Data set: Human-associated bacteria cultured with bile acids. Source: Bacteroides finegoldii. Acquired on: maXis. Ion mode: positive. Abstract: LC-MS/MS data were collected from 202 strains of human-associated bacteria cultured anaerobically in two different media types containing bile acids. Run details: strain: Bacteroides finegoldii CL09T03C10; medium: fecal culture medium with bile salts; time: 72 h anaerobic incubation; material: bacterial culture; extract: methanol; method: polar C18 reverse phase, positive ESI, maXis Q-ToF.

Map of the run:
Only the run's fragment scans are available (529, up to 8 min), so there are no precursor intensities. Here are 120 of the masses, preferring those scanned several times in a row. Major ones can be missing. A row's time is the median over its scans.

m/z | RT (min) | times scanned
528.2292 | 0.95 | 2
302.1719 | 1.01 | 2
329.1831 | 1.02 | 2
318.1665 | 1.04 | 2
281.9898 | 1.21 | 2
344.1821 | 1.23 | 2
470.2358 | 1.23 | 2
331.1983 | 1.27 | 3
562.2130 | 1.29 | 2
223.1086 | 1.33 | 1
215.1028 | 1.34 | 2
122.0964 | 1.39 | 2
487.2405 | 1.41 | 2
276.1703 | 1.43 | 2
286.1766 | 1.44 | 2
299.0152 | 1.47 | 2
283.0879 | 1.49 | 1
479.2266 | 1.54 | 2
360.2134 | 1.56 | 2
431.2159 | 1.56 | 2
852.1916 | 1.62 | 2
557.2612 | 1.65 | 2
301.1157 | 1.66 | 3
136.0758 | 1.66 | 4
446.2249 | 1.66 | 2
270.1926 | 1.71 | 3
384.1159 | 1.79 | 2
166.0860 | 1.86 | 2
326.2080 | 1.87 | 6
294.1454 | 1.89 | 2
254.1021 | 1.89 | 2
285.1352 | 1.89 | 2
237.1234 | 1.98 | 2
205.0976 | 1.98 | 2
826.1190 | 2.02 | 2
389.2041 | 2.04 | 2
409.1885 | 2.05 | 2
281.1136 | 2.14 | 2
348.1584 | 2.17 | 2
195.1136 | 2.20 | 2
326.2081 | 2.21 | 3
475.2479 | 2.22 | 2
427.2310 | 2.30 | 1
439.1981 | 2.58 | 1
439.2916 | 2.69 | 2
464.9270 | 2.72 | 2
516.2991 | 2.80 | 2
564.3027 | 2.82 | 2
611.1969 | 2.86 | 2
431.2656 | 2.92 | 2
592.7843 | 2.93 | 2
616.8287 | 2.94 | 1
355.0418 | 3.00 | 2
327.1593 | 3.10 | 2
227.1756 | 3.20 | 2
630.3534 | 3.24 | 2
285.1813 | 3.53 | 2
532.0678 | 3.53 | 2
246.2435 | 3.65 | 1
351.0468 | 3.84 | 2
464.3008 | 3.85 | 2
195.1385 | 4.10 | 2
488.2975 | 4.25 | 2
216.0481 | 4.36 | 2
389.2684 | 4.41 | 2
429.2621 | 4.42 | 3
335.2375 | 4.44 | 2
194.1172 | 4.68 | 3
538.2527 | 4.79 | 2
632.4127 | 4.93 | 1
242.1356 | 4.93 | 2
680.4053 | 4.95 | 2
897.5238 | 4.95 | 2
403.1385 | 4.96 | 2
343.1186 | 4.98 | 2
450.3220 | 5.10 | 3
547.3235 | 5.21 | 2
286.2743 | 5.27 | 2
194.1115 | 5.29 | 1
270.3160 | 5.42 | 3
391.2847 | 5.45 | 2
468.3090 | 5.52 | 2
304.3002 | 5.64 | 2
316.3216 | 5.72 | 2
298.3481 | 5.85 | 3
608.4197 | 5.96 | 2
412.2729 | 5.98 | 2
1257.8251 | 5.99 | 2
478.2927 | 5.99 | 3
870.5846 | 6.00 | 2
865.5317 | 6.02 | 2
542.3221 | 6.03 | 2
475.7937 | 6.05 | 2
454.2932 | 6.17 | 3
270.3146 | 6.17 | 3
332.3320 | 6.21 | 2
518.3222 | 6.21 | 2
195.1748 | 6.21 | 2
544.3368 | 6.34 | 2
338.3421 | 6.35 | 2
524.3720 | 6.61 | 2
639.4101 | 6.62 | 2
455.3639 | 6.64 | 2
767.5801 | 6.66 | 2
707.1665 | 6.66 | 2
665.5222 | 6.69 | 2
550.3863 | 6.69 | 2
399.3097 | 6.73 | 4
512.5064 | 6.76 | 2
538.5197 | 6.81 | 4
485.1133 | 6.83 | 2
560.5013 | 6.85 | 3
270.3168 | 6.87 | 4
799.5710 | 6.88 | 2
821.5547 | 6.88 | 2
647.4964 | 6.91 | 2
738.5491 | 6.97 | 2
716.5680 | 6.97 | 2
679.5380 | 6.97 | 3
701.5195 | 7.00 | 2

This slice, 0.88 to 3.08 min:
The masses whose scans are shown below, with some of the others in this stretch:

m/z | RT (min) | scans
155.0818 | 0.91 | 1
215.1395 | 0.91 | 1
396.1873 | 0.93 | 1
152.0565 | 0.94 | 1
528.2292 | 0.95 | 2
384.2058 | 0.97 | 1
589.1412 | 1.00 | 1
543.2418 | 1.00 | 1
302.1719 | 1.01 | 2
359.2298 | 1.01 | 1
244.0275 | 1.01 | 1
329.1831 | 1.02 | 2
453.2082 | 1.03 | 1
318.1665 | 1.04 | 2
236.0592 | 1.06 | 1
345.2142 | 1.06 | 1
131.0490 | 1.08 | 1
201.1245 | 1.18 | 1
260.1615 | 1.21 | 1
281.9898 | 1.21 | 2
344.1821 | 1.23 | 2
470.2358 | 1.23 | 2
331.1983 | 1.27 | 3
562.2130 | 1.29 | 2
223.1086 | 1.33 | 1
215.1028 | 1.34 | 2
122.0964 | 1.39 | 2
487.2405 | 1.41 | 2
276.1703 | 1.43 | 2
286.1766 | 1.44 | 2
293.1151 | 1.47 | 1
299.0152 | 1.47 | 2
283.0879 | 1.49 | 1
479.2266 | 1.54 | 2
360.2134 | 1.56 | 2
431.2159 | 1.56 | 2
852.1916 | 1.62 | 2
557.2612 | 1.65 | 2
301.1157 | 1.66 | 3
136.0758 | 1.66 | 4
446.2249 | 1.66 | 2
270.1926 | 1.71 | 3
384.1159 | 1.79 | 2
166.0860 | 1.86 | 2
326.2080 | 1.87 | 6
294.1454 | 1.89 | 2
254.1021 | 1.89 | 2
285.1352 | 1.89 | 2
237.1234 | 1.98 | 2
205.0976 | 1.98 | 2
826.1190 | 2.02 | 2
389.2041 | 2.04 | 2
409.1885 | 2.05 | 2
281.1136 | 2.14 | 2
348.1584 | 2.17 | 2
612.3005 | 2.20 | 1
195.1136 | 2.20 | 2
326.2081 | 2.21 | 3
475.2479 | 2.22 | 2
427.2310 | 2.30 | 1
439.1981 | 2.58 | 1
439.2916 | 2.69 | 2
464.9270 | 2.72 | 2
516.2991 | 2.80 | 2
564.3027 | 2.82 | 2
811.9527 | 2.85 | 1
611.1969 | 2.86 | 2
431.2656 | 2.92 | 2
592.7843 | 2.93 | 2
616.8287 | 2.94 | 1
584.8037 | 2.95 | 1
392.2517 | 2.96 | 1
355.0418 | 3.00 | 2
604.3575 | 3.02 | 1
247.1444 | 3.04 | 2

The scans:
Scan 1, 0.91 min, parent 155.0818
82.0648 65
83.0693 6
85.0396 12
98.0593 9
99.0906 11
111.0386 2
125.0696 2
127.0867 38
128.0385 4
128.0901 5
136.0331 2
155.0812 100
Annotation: Ion formula C7H11N2O2+; adduct and structure open. A better scan would help confirm this. Estimated probability 0.97.
Possible structures for C7H10N2O2 [M+H]+ (probability): Cyclo-prolylglycine, O=C1NCC(=O)N2CCCC12 (0.21) | 3-propan-2-ylidenepiperazine-2,5-dione, CC(C)=C1NC(=O)CNC1=O (0.07) | 3-prop-2-enylpiperazine-2,5-dione, C=CCC1NC(=O)CNC1=O (0.04) | not listed (0.68)
Fragment ions: 82.0648 C5H8N+ loss of C2H3NO2 | 85.0396 C3H5N2O+ loss of C4H6O | 98.0593 C5H8NO+ loss of C2H3NO | 99.0906 C5H11N2+ loss of C2O2 | 127.0867 C6H11N2O+ loss of CO | 155.0812 C7H11N2O2+ (precursor)

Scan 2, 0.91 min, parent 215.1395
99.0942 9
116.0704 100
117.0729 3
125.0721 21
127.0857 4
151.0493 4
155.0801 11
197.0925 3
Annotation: Ion C10H19N2O3+, likely [M+H]+ of C10H18N2O3; structure open. Estimated probability 0.85. Class: Carboxylic acids and derivatives.
Fragment ions: 116.0704 C5H10NO2+ loss of C5H9NO | 127.0857 C6H11N2O+ loss of C4H8O2

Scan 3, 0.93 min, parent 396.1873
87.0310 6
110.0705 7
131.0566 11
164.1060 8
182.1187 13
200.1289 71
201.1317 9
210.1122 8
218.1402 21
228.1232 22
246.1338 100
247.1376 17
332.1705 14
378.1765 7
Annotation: Ion C16H30NO10+, likely [M+H]+ of C16H29NO10; structure open. Estimated probability 0.80.
Fragment ions: 164.1060 C10H14NO+ | 210.1122 C11H16NO3+ | 228.1232 C11H18NO4+ loss of C5H12O6 | 246.1338 C11H20NO5+ loss of C5H10O5 | 332.1705 C15H26NO7+ loss of CH2O2 + H2O | 378.1765 C16H28NO9+ loss of H2O

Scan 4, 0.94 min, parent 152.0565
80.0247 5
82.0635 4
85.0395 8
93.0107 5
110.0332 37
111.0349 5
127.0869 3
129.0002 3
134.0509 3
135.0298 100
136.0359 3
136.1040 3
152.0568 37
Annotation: Ion formula C5H6N5O+; adduct and structure open. Estimated probability 0.98. Class: Imidazopyrimidines. A better scan would help confirm this.
Fragment ions: 80.0247 C3H2N3+ loss of C2H4N2O | 85.0395 C3H5N2O+ loss of C2HN3 | 135.0298 C5H3N4O+ loss of NH3 | 152.0568 C5H6N5O+ (precursor)

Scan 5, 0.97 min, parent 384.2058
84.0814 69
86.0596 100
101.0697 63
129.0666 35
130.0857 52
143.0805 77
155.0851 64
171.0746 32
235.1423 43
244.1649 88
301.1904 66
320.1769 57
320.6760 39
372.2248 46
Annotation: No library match. Formula: undetermined. Low-mass fragments fit 155.0851 C12H11+, 86.0596 C4H8NO+, 84.0814 C5H10N+. Often a marker: 84.0814 (lysine or pipecolate immonium); isomers are possible.

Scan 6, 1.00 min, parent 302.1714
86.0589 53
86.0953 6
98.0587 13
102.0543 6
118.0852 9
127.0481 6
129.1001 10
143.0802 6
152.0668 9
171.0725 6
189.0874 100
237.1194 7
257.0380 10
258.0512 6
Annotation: Ion C13H24N3O5+, likely [M+H]+ of C13H23N3O5; structure open. Estimated probability 0.89. Class: Carboxylic acids and derivatives. A better scan would help confirm this.
Fragment ions: 102.0543 C4H8NO2+ | 118.0852 C5H12NO2+ loss of C8H12N2O3 | 152.0668 C3H10N3O4+ loss of C10H14O | 189.0874 C7H13N2O4+ loss of C6H11NO

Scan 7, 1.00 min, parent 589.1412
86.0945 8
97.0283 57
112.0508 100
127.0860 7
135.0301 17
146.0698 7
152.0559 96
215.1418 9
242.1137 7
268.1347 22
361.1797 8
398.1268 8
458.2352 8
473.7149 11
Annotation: Ion C19H26N8O12P+, likely [M+H]+ of C19H25N8O12P; structure open. Estimated probability 0.88.
Possible structures for C19H25N8O12P [M+H]+ (probability): Nc1ccn(C2OC(COP(=O)(O)OC3C(CO)OC(n4cnc5c(=O)[nH]c(N)nc54)C3O)C(O)C2O)c(=O)n1 (0.22) | Nc1ccn(C2OC(CO)C(OP(=O)(O)OCC3OC(n4cnc5c(=O)[nH]c(N)nc54)C(O)C3O)C2O)c(=O)n1 (0.12) | N=c1ccn(C2OC(CO)C(O)C2OP(=O)(O)OCC2OC(n3cnc4c(O)nc(=N)[nH]c43)C(O)C2O)c(O)n1 (0.07) | Nc1ccn(C2OC(CO)C(OP(=O)(O)C(O)C3OC(n4cnc5c(=O)[nH]c(N)nc54)C(O)C3O)C2O)c(=O)n1 (0.05) | Nc1ccn(C2OC(COP(=O)(O)OC3C(O)C(CO)OC3n3cnc4c(=O)[nH]c(N)nc43)C(O)C2O)c(=O)n1 (0.04) | not listed (0.50)
Fragment ions: 97.0283 C5H5O2+ | 112.0508 C4H6N3O+ | 127.0860 C6H11N2O+ | 135.0301 C5H3N4O+

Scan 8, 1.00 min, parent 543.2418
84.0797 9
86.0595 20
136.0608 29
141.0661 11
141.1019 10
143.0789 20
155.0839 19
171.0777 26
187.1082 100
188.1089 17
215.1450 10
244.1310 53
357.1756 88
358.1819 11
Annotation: Ion C22H35N6O10+, likely [M+H]+ of C22H34N6O10; structure open. Estimated probability 0.87.
Fragment ions: 84.0797 C5H10N+ | 86.0595 C4H8NO+ | 141.0661 C6H9N2O2+ | 141.1019 C7H13N2O+ | 187.1082 C8H15N2O3+

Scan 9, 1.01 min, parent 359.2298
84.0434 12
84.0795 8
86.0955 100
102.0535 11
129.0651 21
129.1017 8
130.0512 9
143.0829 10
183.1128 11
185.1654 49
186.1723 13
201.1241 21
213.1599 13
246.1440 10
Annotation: Ion formula probably C16H31N4O5+. Estimated probability 0.56.
Possible structures for C16H30N4O5 [M+H]+ (probability): Leu-Val-Gln, CC(C)CC(N)C(=O)NC(C(=O)NC(CCC(N)=O)C(=O)O)C(C)C (0.09) | CCCC(NC(=O)C(N)CC(C)C)C(=O)NC(CCC(N)=O)C(=O)O (in silico) (0.05) | Ile-Val-Gln, CCC(C)C(N)C(=O)NC(C(=O)NC(CCC(N)=O)C(=O)O)C(C)C (0.05) | Val-Ile-Gln, CCC(C)C(NC(=O)C(N)C(C)C)C(=O)NC(CCC(N)=O)C(=O)O (0.05) | not listed (0.76)
Fragment ions: 84.0434 C4H6NO+ | 86.0955 C5H12N+ | 129.0651 C5H9N2O2+ | 129.1017 C6H13N2O+ | 183.1128 C9H15N2O2+ loss of C7H16N2O3 | 185.1654 C10H21N2O+ loss of C6H10N2O4 | 201.1241 C9H17N2O3+ loss of C7H14N2O2 | 213.1599 C11H21N2O2+ loss of C5H10N2O3 | 246.1440 C10H20N3O4+ loss of C6H11NO

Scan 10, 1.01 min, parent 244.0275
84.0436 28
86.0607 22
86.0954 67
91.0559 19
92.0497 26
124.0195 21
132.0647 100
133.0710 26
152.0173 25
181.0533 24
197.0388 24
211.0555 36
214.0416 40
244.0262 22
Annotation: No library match. Formula: undetermined. Low-mass fragments fit 92.0497 C6H6N+, 86.0607 C4H8NO+, 84.0436 C4H6NO+. Often a marker: 84.0436 (glutamate or glutamine fragment); isomers are possible.

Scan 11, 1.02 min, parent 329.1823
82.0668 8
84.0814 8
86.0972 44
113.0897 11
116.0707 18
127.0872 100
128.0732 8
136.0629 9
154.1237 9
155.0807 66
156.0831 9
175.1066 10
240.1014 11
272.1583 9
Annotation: Ion formula probably C14H25N4O5+. Estimated probability 0.52.
Fragment ions: 84.0814 C5H10N+ | 86.0972 C5H12N+ | 116.0707 C5H10NO2+ | 127.0872 C6H11N2O+ | 155.0807 C7H11N2O2+ loss of C7H14N2O3 | 175.1066 C7H15N2O3+ loss of C7H10N2O2

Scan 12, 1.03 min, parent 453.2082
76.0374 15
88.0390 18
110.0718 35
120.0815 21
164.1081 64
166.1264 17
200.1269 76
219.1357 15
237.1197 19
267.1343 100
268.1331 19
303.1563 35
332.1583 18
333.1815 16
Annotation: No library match. Formula: undetermined. Low-mass fragments fit 88.0390 C3H6NO2+.

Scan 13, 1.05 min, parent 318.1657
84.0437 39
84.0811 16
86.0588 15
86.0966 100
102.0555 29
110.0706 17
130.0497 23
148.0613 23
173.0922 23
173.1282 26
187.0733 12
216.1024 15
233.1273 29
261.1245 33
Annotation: Ion C13H24N3O6+, likely [M+H]+ of C13H23N3O6; structure open. Estimated probability 0.78.
Possible structures for C13H23N3O6 [M+H]+ (probability): Leu-Gly-Glu, CC(C)CC(N)C(=O)NCC(=O)NC(CCC(=O)O)C(=O)O (0.20) | Leu-Glu-Gly, CC(C)CC(N)C(=O)NC(CCC(=O)O)C(=O)NCC(=O)O (0.17) | Ile-Gly-Glu, CCC(C)C(N)C(=O)NCC(=O)NC(CCC(=O)O)C(=O)O (0.06) | Glu-Leu-Gly, CC(C)CC(NC(=O)C(N)CCC(=O)O)C(=O)NCC(=O)O (0.05) | gamma-Glu-Leu-Gly, CC(C)CC(NC(=O)CCC(N)C(=O)O)C(=O)NCC(=O)O (0.04) | not listed (0.48)
Fragment ions: 84.0437 C4H6NO+ | 84.0811 C5H10N+ | 86.0966 C5H12N+ | 102.0555 C4H8NO2+ | 110.0706 C5H8N3+ | 130.0497 C5H8NO3+ loss of C8H16N2O3 | 173.0922 C7H13N2O3+ loss of C6H11NO3 | 173.1282 C8H17N2O2+ loss of C5H7NO4 | 187.0733 C10H9N3O+•

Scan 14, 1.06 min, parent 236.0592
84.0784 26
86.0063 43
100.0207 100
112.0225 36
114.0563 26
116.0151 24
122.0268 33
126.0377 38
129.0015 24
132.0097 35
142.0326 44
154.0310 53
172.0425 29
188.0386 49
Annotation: Ion formula probably C8H14NO5S+. Estimated probability 0.52.
Fragment ions: 86.0063 C3H4NS+ loss of C5H10O5 | 100.0207 C4H6NS+ loss of C4H8O5 | 122.0268 C3H8NO2S+ loss of C5H6O3 | 126.0377 C6H8NS+ loss of C2H6O5 | 142.0326 C6H8NOS+ loss of C2H6O4 | 154.0310 C7H8NOS+ | 172.0425 C7H10NO2S+ loss of CH2O2 + H2O

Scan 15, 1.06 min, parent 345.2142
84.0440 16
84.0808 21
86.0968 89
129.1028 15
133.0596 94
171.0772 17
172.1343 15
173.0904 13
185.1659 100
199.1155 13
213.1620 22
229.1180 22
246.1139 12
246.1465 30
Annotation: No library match. Formula: undetermined. Low-mass fragments fit 129.1028 C6H13N2O+, 86.0968 C5H12N+, 84.0808 C5H10N+, 84.0440 C4H6NO+. Often a marker: 86.0968 (leucine or isoleucine immonium), 84.0808 (lysine or pipecolate immonium), 84.0440 (glutamate or glutamine fragment); isomers are possible.

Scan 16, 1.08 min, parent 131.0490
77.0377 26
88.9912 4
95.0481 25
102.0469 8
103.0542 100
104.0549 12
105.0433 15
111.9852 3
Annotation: Ion formula C9H7O+; adduct and structure open. A better scan would help confirm this. Estimated probability 0.98.
Fragment ions: 77.0377 C6H5+ loss of C3H2O | 103.0542 C8H7+ loss of CO

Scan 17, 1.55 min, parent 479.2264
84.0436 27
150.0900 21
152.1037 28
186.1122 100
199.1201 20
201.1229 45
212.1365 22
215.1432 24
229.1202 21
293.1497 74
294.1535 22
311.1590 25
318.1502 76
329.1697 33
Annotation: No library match. Formula: undetermined. Low-mass fragments fit 84.0436 C4H6NO+. Often a marker: 84.0436 (glutamate or glutamine fragment); isomers are possible.

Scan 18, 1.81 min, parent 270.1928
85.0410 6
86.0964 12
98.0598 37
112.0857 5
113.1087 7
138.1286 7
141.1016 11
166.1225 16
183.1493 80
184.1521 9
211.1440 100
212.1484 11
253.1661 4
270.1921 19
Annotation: Ion C12H24N5O2+, likely [M+H]+ of C12H23N5O2; structure open. Estimated probability 0.97. Class: Carboxylic acids and derivatives.
Possible structures for C12H23N5O2 [M+H]+ (probability): cyclo(L-Leu-Arg), CC(C)CC1NC(=O)C(CCCNC(=N)N)NC1=O (0.44) | CCC(C)C1NC(=O)C(CCCNC(=N)N)NC1=O (in silico) (0.07) | not listed (0.49)
Fragment ions: 86.0964 C5H12N+ loss of C7H12N4O2 | 98.0598 C5H8NO+ loss of C7H16N4O | 141.1016 C7H13N2O+ loss of C5H11N3O | 166.1225 C10H16NO+ loss of C2H8N4O | 183.1493 C10H19N2O+ loss of C2H5N3O | 211.1440 C11H19N2O2+ loss of CH5N3 | 253.1661 C12H21N4O2+ loss of NH3 | 270.1921 C12H24N5O2+ (precursor)

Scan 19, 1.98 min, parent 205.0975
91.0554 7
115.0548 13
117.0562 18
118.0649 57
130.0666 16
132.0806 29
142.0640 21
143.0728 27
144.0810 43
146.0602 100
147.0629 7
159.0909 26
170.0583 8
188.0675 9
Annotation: C11H12N2O2, seen as [M+H]+. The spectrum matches Tryptophan, c1cccc2[nH]cc(CC(N)C(=O)O)c12 (MSI level 2). Belongs to Organoheterocyclic compounds > Indoles and derivatives.
Fragment ions: 115.0548 C9H7+ loss of C2H6N2O2 | 117.0562 C8H7N+• | 118.0649 C8H8N+ loss of C3H5NO2 | 132.0806 C9H10N+ loss of C2H3NO2 | 142.0640 C10H8N+ loss of CH5NO2 | 143.0728 C10H9N+• | 144.0810 C10H10N+ loss of CH3NO2 | 146.0602 C9H8NO+ loss of C2H5NO | 159.0909 C10H11N2+ tryptophan immonium

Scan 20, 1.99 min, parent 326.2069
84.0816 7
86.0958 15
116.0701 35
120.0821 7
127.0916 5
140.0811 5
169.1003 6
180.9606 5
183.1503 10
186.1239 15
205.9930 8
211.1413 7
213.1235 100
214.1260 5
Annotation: Ion C16H28N3O4+, likely [M+H]+ of C16H27N3O4; structure open. Estimated probability 0.91.
Possible structures for C16H27N3O4 [M+H]+ (probability): Ile-Pro-Pro, CCC(C)C(N)C(=O)N1CCCC1C(=O)N1CCCC1C(=O)O (0.39) | Leu-Pro-Pro, CC(C)CC(N)C(=O)N1CCCC1C(=O)N1CCCC1C(=O)O (0.36) | not listed (0.25)
Fragment ions: 84.0816 C5H10N+ | 86.0958 C5H12N+ | 116.0701 C5H10NO2+ | 140.0811 C6H10N3O+ loss of C10H18O3 | 169.1003 C13H13+ | 186.1239 C8H16N3O2+ loss of C8H12O2 | 213.1235 C10H17N2O3+ loss of C6H11NO

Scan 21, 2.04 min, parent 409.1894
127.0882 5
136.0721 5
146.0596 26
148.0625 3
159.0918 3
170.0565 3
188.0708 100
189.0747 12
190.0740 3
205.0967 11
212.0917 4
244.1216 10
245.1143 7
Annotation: Comes out with scan 19, and the two masses fit one molecule, C11H12N2O2, as [M+H]+ there and [2M+H]+ here. The ion is then C22H25N4O4+.
Fragment ions: 136.0721 C3H10N3O3+ | 146.0596 C9H8NO+ | 188.0708 C11H10NO2+ | 205.0967 C11H13N2O2+ | 212.0917 C10H14NO4+ loss of C12H11N3

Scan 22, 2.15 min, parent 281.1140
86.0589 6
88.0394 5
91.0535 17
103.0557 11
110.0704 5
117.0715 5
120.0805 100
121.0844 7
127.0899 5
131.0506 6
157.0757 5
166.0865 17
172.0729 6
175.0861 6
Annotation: Ion C13H17N2O5+, likely [M+H]+ of C13H16N2O5; structure open. Estimated probability 0.95. Class: Carboxylic acids and derivatives.
Fragment ions: 88.0394 C3H6NO2+ loss of C10H11NO3 | 91.0535 C7H7+ loss of C6H10N2O5 | 120.0805 C8H10N+ loss of C5H7NO5 | 157.0757 C10H9N2+ loss of C3H8O5 | 166.0865 C9H12NO2+ loss of C4H5NO3 | 175.0861 C10H11N2O+ loss of C3H6O4

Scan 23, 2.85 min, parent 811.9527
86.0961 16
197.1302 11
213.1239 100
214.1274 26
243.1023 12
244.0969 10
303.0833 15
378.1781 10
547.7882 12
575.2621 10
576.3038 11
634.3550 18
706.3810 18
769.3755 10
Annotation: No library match. Formula: undetermined. Low-mass fragments fit 86.0961 C5H12N+. Often a marker: 86.0961 (leucine or isoleucine immonium); isomers are possible.

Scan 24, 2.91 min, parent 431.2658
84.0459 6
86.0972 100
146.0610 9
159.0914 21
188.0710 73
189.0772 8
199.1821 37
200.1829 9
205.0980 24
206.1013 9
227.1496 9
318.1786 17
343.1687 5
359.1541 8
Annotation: Ion formula C23H35N4O4+; adduct and structure open. Estimated probability 0.92.
Fragment ions: 86.0972 C5H12N+ | 159.0914 C10H11N2+ | 188.0710 C11H10NO2+ | 227.1496 C10H19N4O2+

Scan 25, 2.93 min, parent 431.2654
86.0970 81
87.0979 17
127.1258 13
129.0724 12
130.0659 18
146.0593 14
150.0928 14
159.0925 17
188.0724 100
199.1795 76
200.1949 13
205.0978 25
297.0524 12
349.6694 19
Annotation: Ion formula probably C23H35N4O4+. Estimated probability 0.76.
Fragment ions: 86.0970 C5H12N+ | 130.0659 C9H8N+ | 146.0593 C9H8NO+ | 199.1795 C11H23N2O+ | 205.0978 C11H13N2O2+

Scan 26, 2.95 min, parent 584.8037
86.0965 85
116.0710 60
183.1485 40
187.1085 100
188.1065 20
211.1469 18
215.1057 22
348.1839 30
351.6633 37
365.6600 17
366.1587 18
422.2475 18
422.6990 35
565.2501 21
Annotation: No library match. Formula: undetermined. Low-mass fragments fit 116.0710 C5H10NO2+, 86.0965 C5H12N+. Often a marker: 86.0965 (leucine or isoleucine immonium); isomers are possible.

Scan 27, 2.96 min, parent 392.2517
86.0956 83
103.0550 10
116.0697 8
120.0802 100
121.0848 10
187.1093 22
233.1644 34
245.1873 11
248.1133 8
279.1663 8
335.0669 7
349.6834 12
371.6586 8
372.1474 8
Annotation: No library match. Formula: undetermined. Low-mass fragments fit 120.0802 C8H10N+, 116.0697 C5H10NO2+, 86.0956 C5H12N+. Often a marker: 120.0802 (phenylalanine immonium), 86.0956 (leucine or isoleucine immonium); isomers are possible.

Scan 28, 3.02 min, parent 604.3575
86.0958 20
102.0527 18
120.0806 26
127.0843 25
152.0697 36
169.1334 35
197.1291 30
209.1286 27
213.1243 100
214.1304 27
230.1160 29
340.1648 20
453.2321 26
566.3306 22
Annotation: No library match. Formula: undetermined. Low-mass fragments fit 169.1334 C9H17N2O+, 120.0806 C8H10N+, 86.0958 C5H12N+. Often a marker: 120.0806 (phenylalanine immonium), 86.0958 (leucine or isoleucine immonium); isomers are possible.

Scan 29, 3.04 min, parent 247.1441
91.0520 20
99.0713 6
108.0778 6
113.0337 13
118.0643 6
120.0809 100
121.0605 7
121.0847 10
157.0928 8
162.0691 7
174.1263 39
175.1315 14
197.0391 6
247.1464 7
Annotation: Ion formula C14H19N2O2+; adduct and structure open. Estimated probability 0.95.
Fragment ions: 113.0337 C4H5N2O2+ loss of C10H14 | 118.0643 C8H8N+ loss of C6H11NO2 | 120.0809 C8H10N+ loss of C6H9NO2 | 247.1464 C14H19N2O2+ (precursor)

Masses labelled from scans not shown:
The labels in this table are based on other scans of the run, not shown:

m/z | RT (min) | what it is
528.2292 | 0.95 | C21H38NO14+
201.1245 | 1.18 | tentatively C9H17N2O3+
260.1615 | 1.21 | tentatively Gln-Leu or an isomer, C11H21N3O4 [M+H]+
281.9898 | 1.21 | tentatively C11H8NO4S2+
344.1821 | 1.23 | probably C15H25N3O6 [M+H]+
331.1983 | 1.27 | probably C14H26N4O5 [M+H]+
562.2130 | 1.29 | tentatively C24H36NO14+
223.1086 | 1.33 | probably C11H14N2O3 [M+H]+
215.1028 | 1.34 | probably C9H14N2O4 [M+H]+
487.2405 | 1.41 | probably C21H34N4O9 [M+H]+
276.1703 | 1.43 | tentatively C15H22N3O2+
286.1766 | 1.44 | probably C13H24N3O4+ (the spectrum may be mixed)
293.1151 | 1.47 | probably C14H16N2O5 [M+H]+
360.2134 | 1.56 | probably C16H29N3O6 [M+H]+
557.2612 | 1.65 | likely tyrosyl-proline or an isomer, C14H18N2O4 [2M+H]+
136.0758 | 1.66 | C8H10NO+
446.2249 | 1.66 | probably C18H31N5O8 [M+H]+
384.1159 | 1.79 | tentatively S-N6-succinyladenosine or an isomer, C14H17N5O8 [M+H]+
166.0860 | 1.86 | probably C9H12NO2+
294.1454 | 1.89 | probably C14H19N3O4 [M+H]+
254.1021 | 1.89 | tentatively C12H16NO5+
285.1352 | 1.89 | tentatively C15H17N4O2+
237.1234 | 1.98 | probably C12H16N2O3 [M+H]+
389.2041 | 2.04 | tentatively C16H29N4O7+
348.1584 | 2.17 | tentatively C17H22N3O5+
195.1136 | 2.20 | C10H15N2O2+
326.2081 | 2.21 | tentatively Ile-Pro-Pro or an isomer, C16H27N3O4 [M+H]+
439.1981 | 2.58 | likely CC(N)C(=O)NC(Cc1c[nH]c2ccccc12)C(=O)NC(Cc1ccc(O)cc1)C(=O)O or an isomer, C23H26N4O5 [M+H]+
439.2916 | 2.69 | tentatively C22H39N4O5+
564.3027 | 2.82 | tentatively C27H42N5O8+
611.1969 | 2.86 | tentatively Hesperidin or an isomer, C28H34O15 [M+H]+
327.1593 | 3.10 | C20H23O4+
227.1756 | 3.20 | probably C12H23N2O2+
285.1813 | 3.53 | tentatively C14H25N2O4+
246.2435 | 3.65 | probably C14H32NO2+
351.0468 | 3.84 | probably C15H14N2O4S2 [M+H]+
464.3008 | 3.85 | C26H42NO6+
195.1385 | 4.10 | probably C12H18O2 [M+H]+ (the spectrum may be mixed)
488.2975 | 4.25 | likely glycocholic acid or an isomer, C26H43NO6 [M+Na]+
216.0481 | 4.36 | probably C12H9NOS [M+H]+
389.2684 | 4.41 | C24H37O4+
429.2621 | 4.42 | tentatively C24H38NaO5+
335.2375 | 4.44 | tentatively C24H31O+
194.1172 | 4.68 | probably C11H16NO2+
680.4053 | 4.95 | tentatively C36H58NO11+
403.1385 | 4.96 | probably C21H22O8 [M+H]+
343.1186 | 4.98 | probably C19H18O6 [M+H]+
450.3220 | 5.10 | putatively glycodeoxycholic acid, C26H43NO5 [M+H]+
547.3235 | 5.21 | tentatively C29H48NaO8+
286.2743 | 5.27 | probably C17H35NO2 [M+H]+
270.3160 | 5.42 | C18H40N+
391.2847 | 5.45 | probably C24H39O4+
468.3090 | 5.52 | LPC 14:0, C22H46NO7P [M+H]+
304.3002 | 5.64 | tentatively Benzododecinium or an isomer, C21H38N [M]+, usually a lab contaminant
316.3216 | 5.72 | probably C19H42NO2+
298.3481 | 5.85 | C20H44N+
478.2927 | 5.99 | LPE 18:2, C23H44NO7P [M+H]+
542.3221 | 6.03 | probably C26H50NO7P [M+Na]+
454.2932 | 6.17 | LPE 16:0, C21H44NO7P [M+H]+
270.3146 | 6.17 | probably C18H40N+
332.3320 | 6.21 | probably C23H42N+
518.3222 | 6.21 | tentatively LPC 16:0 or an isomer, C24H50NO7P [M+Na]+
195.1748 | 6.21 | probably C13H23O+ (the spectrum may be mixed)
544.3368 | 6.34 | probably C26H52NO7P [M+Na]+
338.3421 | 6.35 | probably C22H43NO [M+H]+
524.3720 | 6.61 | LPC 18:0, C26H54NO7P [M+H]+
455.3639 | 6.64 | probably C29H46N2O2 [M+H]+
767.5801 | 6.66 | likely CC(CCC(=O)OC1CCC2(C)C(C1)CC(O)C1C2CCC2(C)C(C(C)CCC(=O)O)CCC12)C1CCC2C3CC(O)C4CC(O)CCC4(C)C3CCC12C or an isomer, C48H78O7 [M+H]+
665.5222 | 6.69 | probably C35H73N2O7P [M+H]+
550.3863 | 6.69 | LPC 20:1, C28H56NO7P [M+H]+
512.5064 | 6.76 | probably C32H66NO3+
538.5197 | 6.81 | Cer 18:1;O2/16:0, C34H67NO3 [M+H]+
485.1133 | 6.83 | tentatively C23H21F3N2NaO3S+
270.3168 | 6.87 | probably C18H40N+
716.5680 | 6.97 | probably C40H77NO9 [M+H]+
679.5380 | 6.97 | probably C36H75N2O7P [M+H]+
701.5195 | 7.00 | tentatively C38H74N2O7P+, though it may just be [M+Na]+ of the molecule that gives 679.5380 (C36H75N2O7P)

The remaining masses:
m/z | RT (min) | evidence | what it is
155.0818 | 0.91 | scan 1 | probably C7H11N2O2+
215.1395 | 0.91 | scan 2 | probably C10H18N2O3 [M+H]+
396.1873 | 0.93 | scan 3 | probably C16H29NO10 [M+H]+
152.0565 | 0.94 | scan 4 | probably C5H6N5O+
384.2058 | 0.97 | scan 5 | no label
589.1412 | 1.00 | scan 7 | probably C19H25N8O12P [M+H]+
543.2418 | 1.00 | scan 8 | probably C22H34N6O10 [M+H]+
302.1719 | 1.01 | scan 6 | probably C13H23N3O5 [M+H]+
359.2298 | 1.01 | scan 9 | tentatively C16H31N4O5+
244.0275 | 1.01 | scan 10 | no label
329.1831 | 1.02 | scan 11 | tentatively C14H25N4O5+
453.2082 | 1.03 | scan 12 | no label
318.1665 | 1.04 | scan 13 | probably C13H23N3O6 [M+H]+
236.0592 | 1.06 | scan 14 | tentatively C8H14NO5S+
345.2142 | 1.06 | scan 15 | no label
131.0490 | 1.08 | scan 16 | probably C9H7O+
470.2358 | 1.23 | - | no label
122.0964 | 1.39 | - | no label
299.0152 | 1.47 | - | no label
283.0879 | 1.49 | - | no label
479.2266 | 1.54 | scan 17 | no label
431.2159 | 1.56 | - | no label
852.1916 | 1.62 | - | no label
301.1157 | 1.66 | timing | probably [M+Na]+ of the molecule that gives 557.2612 (likely tyrosyl-proline or an isomer)
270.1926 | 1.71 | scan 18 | probably C12H23N5O2 [M+H]+
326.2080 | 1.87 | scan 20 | probably C16H27N3O4 [M+H]+
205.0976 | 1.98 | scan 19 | putatively Tryptophan, C11H12N2O2 [M+H]+
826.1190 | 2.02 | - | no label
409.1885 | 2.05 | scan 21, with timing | probably [2M+H]+ of the molecule that gives 205.0976 (putatively Tryptophan)
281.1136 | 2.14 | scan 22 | probably C13H16N2O5 [M+H]+
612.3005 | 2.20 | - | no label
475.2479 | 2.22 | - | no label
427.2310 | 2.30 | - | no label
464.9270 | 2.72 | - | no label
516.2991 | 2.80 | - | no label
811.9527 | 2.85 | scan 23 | no label
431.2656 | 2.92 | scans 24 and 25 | C23H35N4O4+
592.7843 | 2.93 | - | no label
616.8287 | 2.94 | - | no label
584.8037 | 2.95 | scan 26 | no label
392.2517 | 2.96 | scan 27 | no label
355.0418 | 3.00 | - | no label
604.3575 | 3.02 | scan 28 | no label
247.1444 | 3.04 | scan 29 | C14H19N2O2+
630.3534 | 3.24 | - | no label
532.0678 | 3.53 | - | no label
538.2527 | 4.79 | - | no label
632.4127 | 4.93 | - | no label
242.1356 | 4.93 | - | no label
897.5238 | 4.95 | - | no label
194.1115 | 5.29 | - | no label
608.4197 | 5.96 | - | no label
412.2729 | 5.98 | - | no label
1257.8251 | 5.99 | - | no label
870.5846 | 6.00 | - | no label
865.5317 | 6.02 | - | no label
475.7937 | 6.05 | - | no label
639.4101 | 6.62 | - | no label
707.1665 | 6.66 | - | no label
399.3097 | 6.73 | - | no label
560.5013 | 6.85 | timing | probably [M+Na]+ of the molecule that gives 538.5197 (Cer 18:1;O2/16:0)
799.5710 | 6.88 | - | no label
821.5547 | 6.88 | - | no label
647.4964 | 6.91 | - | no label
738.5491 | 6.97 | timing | probably [M+Na]+ of the molecule that gives 716.5680 (C40H77NO9)

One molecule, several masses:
- At 1.65 min, 2 masses probably come from one molecule, likely tyrosyl-proline or an isomer (C14H18N2O4): 557.2612 [2M+H]+ and 301.1157 [M+Na]+.
- At 1.98 min, 2 masses probably come from one molecule, putatively Tryptophan (C11H12N2O2): 205.0976 [M+H]+ and 409.1885 [2M+H]+.
- At 6.81 min, 2 masses probably come from one molecule, Cer 18:1;O2/16:0 (C34H67NO3): 538.5197 [M+H]+ and 560.5013 [M+Na]+.
- At 6.97 min, 2 masses probably come from one molecule, C40H77NO9: 716.5680 [M+H]+ and 738.5491 [M+Na]+.